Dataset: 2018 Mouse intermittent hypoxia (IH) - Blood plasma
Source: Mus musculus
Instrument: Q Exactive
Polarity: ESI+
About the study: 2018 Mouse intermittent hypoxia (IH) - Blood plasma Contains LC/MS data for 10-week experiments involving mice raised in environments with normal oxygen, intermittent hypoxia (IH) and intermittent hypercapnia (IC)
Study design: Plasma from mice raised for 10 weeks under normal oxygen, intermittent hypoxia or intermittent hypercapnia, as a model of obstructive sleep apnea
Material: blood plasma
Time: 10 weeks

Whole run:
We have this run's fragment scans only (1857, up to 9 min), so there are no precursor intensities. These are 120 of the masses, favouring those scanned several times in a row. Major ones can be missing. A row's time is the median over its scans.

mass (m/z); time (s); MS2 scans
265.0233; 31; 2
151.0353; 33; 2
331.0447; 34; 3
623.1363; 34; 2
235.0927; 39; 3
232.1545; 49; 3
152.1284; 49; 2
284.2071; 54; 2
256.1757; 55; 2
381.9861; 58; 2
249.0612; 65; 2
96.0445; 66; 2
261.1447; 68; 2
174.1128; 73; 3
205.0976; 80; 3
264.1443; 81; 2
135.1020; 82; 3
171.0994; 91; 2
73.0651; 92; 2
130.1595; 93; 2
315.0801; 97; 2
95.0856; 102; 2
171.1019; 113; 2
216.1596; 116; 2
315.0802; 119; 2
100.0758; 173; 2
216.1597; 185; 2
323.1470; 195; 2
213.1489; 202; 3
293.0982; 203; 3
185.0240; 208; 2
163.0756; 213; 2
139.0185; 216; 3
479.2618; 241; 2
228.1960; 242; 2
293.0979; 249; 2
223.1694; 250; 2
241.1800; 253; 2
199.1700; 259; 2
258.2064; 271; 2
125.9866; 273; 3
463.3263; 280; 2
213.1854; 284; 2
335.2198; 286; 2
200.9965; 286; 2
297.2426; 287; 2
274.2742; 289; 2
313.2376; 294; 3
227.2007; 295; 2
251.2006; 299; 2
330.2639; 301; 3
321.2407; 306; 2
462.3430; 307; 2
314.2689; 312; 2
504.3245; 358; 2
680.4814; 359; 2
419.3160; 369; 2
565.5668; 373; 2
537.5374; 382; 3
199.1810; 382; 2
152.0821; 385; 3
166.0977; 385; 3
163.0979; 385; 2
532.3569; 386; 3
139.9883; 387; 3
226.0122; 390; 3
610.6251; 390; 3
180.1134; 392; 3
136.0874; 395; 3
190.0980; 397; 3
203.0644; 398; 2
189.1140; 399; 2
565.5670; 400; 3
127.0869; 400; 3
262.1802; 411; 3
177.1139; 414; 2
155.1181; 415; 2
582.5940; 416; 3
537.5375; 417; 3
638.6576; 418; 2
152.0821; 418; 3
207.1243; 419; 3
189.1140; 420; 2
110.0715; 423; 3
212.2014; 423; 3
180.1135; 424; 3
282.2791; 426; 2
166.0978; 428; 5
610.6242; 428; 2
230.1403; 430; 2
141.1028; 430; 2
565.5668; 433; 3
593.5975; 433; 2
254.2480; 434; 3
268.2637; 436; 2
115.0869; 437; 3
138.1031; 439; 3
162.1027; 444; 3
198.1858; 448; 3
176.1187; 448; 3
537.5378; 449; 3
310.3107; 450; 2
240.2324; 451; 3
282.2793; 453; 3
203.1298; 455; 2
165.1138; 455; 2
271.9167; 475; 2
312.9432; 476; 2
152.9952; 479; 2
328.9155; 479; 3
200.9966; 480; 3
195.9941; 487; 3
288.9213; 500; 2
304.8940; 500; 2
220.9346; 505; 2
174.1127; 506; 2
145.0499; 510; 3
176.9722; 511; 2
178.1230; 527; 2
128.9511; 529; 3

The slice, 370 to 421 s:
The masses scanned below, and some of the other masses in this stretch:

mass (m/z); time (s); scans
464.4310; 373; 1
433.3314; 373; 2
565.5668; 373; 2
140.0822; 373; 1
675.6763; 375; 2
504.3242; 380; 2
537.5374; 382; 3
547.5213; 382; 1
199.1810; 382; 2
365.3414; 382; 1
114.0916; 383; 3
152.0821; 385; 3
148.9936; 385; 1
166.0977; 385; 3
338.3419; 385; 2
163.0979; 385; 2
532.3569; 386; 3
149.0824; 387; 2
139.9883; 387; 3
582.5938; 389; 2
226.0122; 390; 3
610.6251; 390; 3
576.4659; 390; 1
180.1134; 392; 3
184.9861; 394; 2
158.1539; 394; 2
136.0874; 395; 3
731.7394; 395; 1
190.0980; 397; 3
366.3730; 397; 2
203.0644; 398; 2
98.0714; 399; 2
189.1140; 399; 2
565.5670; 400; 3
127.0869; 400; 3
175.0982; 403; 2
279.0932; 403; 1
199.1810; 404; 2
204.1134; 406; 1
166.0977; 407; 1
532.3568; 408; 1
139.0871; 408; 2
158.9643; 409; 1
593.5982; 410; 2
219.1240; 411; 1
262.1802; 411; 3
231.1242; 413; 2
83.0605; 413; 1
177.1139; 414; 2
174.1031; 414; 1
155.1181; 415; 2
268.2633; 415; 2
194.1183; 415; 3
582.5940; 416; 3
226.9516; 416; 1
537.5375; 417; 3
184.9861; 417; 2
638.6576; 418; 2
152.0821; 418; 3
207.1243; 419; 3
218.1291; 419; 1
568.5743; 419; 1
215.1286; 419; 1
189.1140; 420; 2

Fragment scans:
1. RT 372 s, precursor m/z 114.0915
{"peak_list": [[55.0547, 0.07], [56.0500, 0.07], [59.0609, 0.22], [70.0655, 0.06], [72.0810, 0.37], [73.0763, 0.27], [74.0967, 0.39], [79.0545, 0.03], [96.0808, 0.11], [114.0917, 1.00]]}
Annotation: Ion C6H12NO+, likely [M+H]+ of C6H11NO; structure open. (p = 0.86).
Assigned peaks: 55.0547: C4H7+ | 56.0500: C3H6N+ | 70.0655: C4H8N+ | 72.0810: C4H10N+ | 79.0545: C6H7+ | 96.0808: C6H10N+ | 114.0917: precursor

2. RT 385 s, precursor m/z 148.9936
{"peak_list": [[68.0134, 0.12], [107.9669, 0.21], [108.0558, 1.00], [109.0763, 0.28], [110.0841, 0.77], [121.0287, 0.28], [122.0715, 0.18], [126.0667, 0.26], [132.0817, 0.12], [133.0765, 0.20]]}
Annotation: Unknown.

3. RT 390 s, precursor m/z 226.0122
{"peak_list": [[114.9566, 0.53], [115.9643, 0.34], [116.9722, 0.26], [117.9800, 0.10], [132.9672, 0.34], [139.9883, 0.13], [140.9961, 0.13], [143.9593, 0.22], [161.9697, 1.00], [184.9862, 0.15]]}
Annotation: Reads as inorganic or metal-containing ion. (p = 0.80)

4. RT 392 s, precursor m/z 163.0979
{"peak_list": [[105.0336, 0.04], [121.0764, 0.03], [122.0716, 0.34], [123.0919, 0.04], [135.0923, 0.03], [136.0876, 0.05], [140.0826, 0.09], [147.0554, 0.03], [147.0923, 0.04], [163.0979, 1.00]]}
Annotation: The ion is C8H11N4+. A better scan would help confirm this. (p = 0.98).
Assigned peaks: 121.0764: C7H9N2+ | 122.0716: C6H8N3+ | 123.0919: C7H11N2+ | 136.0876: C7H10N3+ | 163.0979: precursor

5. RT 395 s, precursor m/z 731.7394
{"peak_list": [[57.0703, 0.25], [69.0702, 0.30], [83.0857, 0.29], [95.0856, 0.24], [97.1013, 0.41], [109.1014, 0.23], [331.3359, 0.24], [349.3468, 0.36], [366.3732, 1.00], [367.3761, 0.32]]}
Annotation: Tentatively the lipid FA 24:1 amide (C24H47NO, [2M+H]+). Another ion of the same compound would help confirm this. (p = 0.86).
Assigned peaks: 57.0703: C4H9+ | 69.0702: C5H9+ | 83.0857: C6H11+ | 95.0856: C7H11+ | 97.1013: C7H13+ | 109.1014: C8H13+ | 331.3359: C24H43+ | 349.3468: C24H45O+ | 366.3732: C24H48NO+

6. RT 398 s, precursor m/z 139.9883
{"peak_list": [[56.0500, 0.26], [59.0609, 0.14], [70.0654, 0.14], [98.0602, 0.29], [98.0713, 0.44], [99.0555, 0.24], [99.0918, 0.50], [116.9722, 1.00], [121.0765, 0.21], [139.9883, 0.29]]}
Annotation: Unassigned.

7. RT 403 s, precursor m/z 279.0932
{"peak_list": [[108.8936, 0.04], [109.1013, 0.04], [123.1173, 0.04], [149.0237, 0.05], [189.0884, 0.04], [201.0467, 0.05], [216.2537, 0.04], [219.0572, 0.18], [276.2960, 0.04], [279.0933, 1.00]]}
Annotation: Best ion formula, uncertain: C18H16OP+.

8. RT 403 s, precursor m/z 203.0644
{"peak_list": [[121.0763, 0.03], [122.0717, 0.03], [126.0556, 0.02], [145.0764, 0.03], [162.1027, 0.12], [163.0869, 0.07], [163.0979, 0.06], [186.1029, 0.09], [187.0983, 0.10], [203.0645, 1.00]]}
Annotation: Small ions: 145.0764 C9H9N2+.

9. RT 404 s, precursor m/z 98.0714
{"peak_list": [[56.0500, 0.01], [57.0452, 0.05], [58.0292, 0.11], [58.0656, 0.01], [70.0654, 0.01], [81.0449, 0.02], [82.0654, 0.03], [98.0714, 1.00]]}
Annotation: The ion is C4H8N3+.

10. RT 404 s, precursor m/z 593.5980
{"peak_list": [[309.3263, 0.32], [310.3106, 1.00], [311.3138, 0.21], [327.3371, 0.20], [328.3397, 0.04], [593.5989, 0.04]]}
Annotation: Likely CCCCCCCCCCCCCCCCCC(=O)NCCNC(=O)CCCCCCCCCCCCCCCCC or a close isomer (C38H76N2O2, [M+H]+). (p = 0.75). Likely class: Fatty Acyls.
Assigned peaks: 309.3263: C20H41N2+ | 310.3106: C20H40NO+ | 327.3371: C20H43N2O+ | 593.5989: precursor

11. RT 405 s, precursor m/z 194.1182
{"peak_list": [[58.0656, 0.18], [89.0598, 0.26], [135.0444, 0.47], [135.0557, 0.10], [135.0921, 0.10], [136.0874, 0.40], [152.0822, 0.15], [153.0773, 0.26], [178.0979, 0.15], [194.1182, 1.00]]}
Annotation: Best ion formula, uncertain: C11H16NO2+. A better scan would help confirm this.

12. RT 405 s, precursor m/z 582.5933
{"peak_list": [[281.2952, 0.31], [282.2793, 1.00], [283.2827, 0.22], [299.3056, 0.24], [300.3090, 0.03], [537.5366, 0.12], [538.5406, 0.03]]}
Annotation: Likely N-[2-(hexadecanoylamino)ethyl]octadecanamide, CCCCCCCCCCCCCCCCCC(=O)NCCNC(=O)CCCCCCCCCCCCCCC or a close isomer (C36H72N2O2, [M+NH4]+). (p = 0.71).
Assigned peaks: 281.2952: C18H37N2+ | 282.2793: C18H36NO+ | 299.3056: C18H39N2O+ | 537.5366: C34H69N2O2+

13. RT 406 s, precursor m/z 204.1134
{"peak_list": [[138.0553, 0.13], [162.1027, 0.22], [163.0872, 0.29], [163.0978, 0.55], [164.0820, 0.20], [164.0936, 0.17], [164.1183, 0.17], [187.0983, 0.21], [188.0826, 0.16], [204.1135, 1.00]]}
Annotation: Best ion formula, uncertain: C11H14N3O+. This spectrum alone may not be enough to confirm it. (p = 0.71).
Assigned peaks: 162.1027: C9H12N3+ | 163.0872: C9H11N2O+ | 164.0820: C8H10N3O+ | 188.0826: C10H10N3O+ | 204.1135: precursor

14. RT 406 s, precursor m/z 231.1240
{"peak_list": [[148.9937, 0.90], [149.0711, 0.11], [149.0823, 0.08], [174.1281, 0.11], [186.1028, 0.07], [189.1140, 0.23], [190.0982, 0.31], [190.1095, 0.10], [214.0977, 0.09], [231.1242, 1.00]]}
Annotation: Best ion formula, uncertain: C12H15N4O+. This spectrum alone may not be enough to confirm it.

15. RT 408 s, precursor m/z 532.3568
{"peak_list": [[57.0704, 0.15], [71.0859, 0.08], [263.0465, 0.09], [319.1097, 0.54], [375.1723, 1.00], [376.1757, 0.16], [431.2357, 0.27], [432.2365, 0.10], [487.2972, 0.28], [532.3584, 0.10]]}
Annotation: Small ions: 71.0859 C5H11+, 57.0704 C4H9+.

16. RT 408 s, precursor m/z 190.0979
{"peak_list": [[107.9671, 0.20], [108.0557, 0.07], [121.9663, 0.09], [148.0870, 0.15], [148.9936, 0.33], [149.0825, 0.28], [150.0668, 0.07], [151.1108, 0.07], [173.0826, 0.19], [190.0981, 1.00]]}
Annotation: Best ion formula, uncertain: C10H12N3O+. Another ion of the same compound would help confirm this.

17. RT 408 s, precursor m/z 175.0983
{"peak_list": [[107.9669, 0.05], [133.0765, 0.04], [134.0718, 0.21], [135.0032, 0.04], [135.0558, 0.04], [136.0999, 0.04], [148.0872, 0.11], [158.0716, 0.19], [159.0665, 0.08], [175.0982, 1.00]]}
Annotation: Best ion formula, uncertain: C9H11N4+. (p = 0.70).
Assigned peaks: 133.0765: C8H9N2+ | 134.0718: C7H8N3+ | 148.0872: C8H10N3+ | 158.0716: C9H8N3+ | 159.0665: C8H7N4+ | 175.0982: precursor

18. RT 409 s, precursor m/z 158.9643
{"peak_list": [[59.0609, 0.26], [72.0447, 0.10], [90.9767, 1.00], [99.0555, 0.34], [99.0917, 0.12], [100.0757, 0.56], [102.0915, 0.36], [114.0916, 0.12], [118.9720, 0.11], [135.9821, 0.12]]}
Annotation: Not annotated.

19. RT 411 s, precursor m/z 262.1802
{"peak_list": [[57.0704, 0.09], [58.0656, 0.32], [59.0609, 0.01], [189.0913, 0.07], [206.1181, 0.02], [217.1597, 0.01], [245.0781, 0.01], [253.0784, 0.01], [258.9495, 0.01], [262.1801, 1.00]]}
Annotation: The ion is C16H24NO2+. A better scan would help confirm this. (p = 0.93).
Ranked candidates for C16H25NO3 [M+H-H2O]+: Axomadol, COc1cccc(C2(O)CC(O)CCC2CN(C)C)c1 23% | not listed 77%
Assigned peaks: 57.0704: C4H9+ | 58.0656: C3H8N+ | 189.0913: C12H13O2+ | 206.1181: C12H16NO2+ | 217.1597: C15H21O+ | 262.1801: precursor

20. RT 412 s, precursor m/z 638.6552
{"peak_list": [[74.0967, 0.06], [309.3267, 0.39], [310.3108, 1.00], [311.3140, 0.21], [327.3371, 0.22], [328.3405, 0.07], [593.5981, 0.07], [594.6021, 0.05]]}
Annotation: Candidate ion formulas, none certain: C40H84N3O2+ 0.13. Small ions: 74.0967 C4H12N+.

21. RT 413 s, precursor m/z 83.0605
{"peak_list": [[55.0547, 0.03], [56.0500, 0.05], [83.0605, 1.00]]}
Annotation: Ion C4H7N2+, likely [M+H]+ of C4H6N2; structure open. (p = 0.93).
Ranked candidates for C4H6N2 [M+H]+: Fomepizole, Cc1cn[nH]c1 19% | 4-methylimidazole, Cc1cnc[nH]1 5% | N-methylpyrazole, Cn1cccn1 4% | 5-methyl-1H-pyrazole, Cc1ccn[nH]1 3% | 1-Methylimidazole, Cn1ccnc1 3% | not listed 66%
Assigned peaks: 56.0500: C3H6N+ | 83.0605: precursor

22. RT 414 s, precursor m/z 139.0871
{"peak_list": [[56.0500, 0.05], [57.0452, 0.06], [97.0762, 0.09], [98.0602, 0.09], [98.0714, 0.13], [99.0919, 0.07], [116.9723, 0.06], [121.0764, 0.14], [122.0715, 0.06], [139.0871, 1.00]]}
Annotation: Best ion formula, uncertain: C7H11N2O+. (p = 0.81).
Assigned peaks: 56.0500: C3H6N+ | 57.0452: C2H5N2+ | 97.0762: C5H9N2+ | 98.0602: C5H8NO+ | 121.0764: C7H9N2+ | 139.0871: precursor

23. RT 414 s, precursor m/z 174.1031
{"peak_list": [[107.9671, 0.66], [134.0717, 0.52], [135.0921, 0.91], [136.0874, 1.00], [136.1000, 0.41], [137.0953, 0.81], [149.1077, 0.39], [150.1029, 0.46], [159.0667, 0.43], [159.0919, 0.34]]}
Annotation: Best ion formula, uncertain: C10H12N3+. A better scan would help confirm this.

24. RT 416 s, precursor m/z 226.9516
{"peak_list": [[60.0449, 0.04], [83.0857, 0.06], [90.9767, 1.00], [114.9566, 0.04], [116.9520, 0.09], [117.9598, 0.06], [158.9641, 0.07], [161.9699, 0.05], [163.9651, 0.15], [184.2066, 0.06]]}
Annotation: Reads as salt cluster ion. (p = 0.65)

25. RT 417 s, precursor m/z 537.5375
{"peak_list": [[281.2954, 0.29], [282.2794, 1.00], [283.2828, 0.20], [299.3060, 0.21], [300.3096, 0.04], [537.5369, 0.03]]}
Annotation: [M+H]+ of C34H68N2O2; a weak lead is N-[2-(hexadecanoylamino)ethyl]hexadecanamide, CCCCCCCCCCCCCCCC(=O)NCCNC(=O)CCCCCCCCCCCCCCC or something close to it. (p = 0.68). Likely class: Fatty Acyls.
Assigned peaks: 281.2954: C18H37N2+ | 282.2794: C18H36NO+ | 299.3060: C18H39N2O+ | 537.5369: precursor

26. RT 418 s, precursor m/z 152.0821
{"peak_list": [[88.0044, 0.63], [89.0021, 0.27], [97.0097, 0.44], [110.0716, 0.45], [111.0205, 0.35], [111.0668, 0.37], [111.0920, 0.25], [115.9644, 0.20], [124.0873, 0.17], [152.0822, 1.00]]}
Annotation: Best ion formula, uncertain: C7H10N3O+.

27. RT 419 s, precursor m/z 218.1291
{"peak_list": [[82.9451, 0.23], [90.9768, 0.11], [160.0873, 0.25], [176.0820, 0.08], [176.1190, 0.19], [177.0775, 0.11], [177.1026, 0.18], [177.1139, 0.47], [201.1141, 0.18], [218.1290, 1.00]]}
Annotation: Losses from the precursor: C2H2O to 176.1190, C3H6 to 176.0820. Small ions: 160.0873 C9H10N3+.

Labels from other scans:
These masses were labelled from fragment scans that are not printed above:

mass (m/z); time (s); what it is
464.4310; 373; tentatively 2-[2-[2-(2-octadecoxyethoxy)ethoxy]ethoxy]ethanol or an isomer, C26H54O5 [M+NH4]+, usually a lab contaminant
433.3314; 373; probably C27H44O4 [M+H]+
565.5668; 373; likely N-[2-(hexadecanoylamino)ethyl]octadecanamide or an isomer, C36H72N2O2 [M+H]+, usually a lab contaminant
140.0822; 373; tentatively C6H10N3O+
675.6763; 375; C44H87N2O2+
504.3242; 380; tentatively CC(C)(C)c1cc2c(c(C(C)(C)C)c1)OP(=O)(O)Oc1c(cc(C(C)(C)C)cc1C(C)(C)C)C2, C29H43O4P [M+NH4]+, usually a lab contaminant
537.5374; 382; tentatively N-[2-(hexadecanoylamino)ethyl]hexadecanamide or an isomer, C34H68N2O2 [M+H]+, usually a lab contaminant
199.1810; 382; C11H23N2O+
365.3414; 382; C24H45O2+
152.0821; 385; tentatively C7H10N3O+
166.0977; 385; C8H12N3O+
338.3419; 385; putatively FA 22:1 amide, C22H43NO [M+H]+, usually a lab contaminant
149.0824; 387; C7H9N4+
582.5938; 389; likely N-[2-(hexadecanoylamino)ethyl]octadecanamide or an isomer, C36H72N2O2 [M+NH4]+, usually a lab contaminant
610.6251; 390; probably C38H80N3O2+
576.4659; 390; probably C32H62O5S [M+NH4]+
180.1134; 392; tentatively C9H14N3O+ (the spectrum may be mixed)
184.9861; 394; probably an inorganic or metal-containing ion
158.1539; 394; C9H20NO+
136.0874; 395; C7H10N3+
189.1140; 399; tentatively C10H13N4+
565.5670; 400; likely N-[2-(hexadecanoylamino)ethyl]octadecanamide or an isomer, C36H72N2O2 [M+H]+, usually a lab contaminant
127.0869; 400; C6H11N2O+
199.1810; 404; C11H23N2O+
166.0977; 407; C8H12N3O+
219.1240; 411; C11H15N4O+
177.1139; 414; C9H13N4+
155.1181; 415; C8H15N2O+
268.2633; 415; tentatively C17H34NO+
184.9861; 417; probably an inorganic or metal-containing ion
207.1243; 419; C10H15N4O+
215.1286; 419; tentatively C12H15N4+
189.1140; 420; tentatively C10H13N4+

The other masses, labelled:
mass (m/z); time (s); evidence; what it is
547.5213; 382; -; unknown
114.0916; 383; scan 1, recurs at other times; probably C6H11NO [M+H]+ (perhaps background, or a peak's tail)
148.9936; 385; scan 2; unknown
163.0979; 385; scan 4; probably C8H11N4+
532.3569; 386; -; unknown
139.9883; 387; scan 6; unknown
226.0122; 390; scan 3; probably an inorganic or metal-containing ion
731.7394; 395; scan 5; tentatively FA 24:1 amide, C24H47NO [2M+H]+, usually a lab contaminant
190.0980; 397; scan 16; tentatively C10H12N3O+
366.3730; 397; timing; probably [M+H]+ of the molecule that gives 731.7394 (tentatively FA 24:1 amide), usually a lab contaminant
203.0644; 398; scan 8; unknown
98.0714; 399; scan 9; probably C4H8N3+
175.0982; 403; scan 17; tentatively C9H11N4+
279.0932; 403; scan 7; tentatively C18H16OP+
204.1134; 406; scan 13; tentatively C11H14N3O+
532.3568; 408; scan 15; unknown
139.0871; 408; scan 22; tentatively C7H11N2O+
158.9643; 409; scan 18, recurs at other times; unknown (perhaps background, or a peak's tail)
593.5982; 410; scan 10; likely CCCCCCCCCCCCCCCCCC(=O)NCCNC(=O)CCCCCCCCCCCCCCCCC or an isomer, C38H76N2O2 [M+H]+, usually a lab contaminant
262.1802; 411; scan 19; probably C16H24NO2+
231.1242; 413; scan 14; tentatively C12H15N4O+
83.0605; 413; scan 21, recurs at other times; probably C4H6N2 [M+H]+ (perhaps background, or a peak's tail)
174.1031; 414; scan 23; tentatively C10H12N3+
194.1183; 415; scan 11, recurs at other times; tentatively C11H16NO2+ (perhaps background, or a peak's tail)
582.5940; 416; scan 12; likely N-[2-(hexadecanoylamino)ethyl]octadecanamide or an isomer, C36H72N2O2 [M+NH4]+, usually a lab contaminant
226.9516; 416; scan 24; probably a salt cluster ion
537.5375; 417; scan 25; tentatively N-[2-(hexadecanoylamino)ethyl]hexadecanamide or an isomer, C34H68N2O2 [M+H]+, usually a lab contaminant
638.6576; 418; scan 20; unknown
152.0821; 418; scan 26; tentatively C7H10N3O+
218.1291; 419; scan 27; unknown
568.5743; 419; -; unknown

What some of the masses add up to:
- At 395 s, 2 masses probably come from one molecule, tentatively FA 24:1 amide (C24H47NO), usually a lab contaminant: 731.7394 [2M+H]+ and 366.3730 [M+H]+.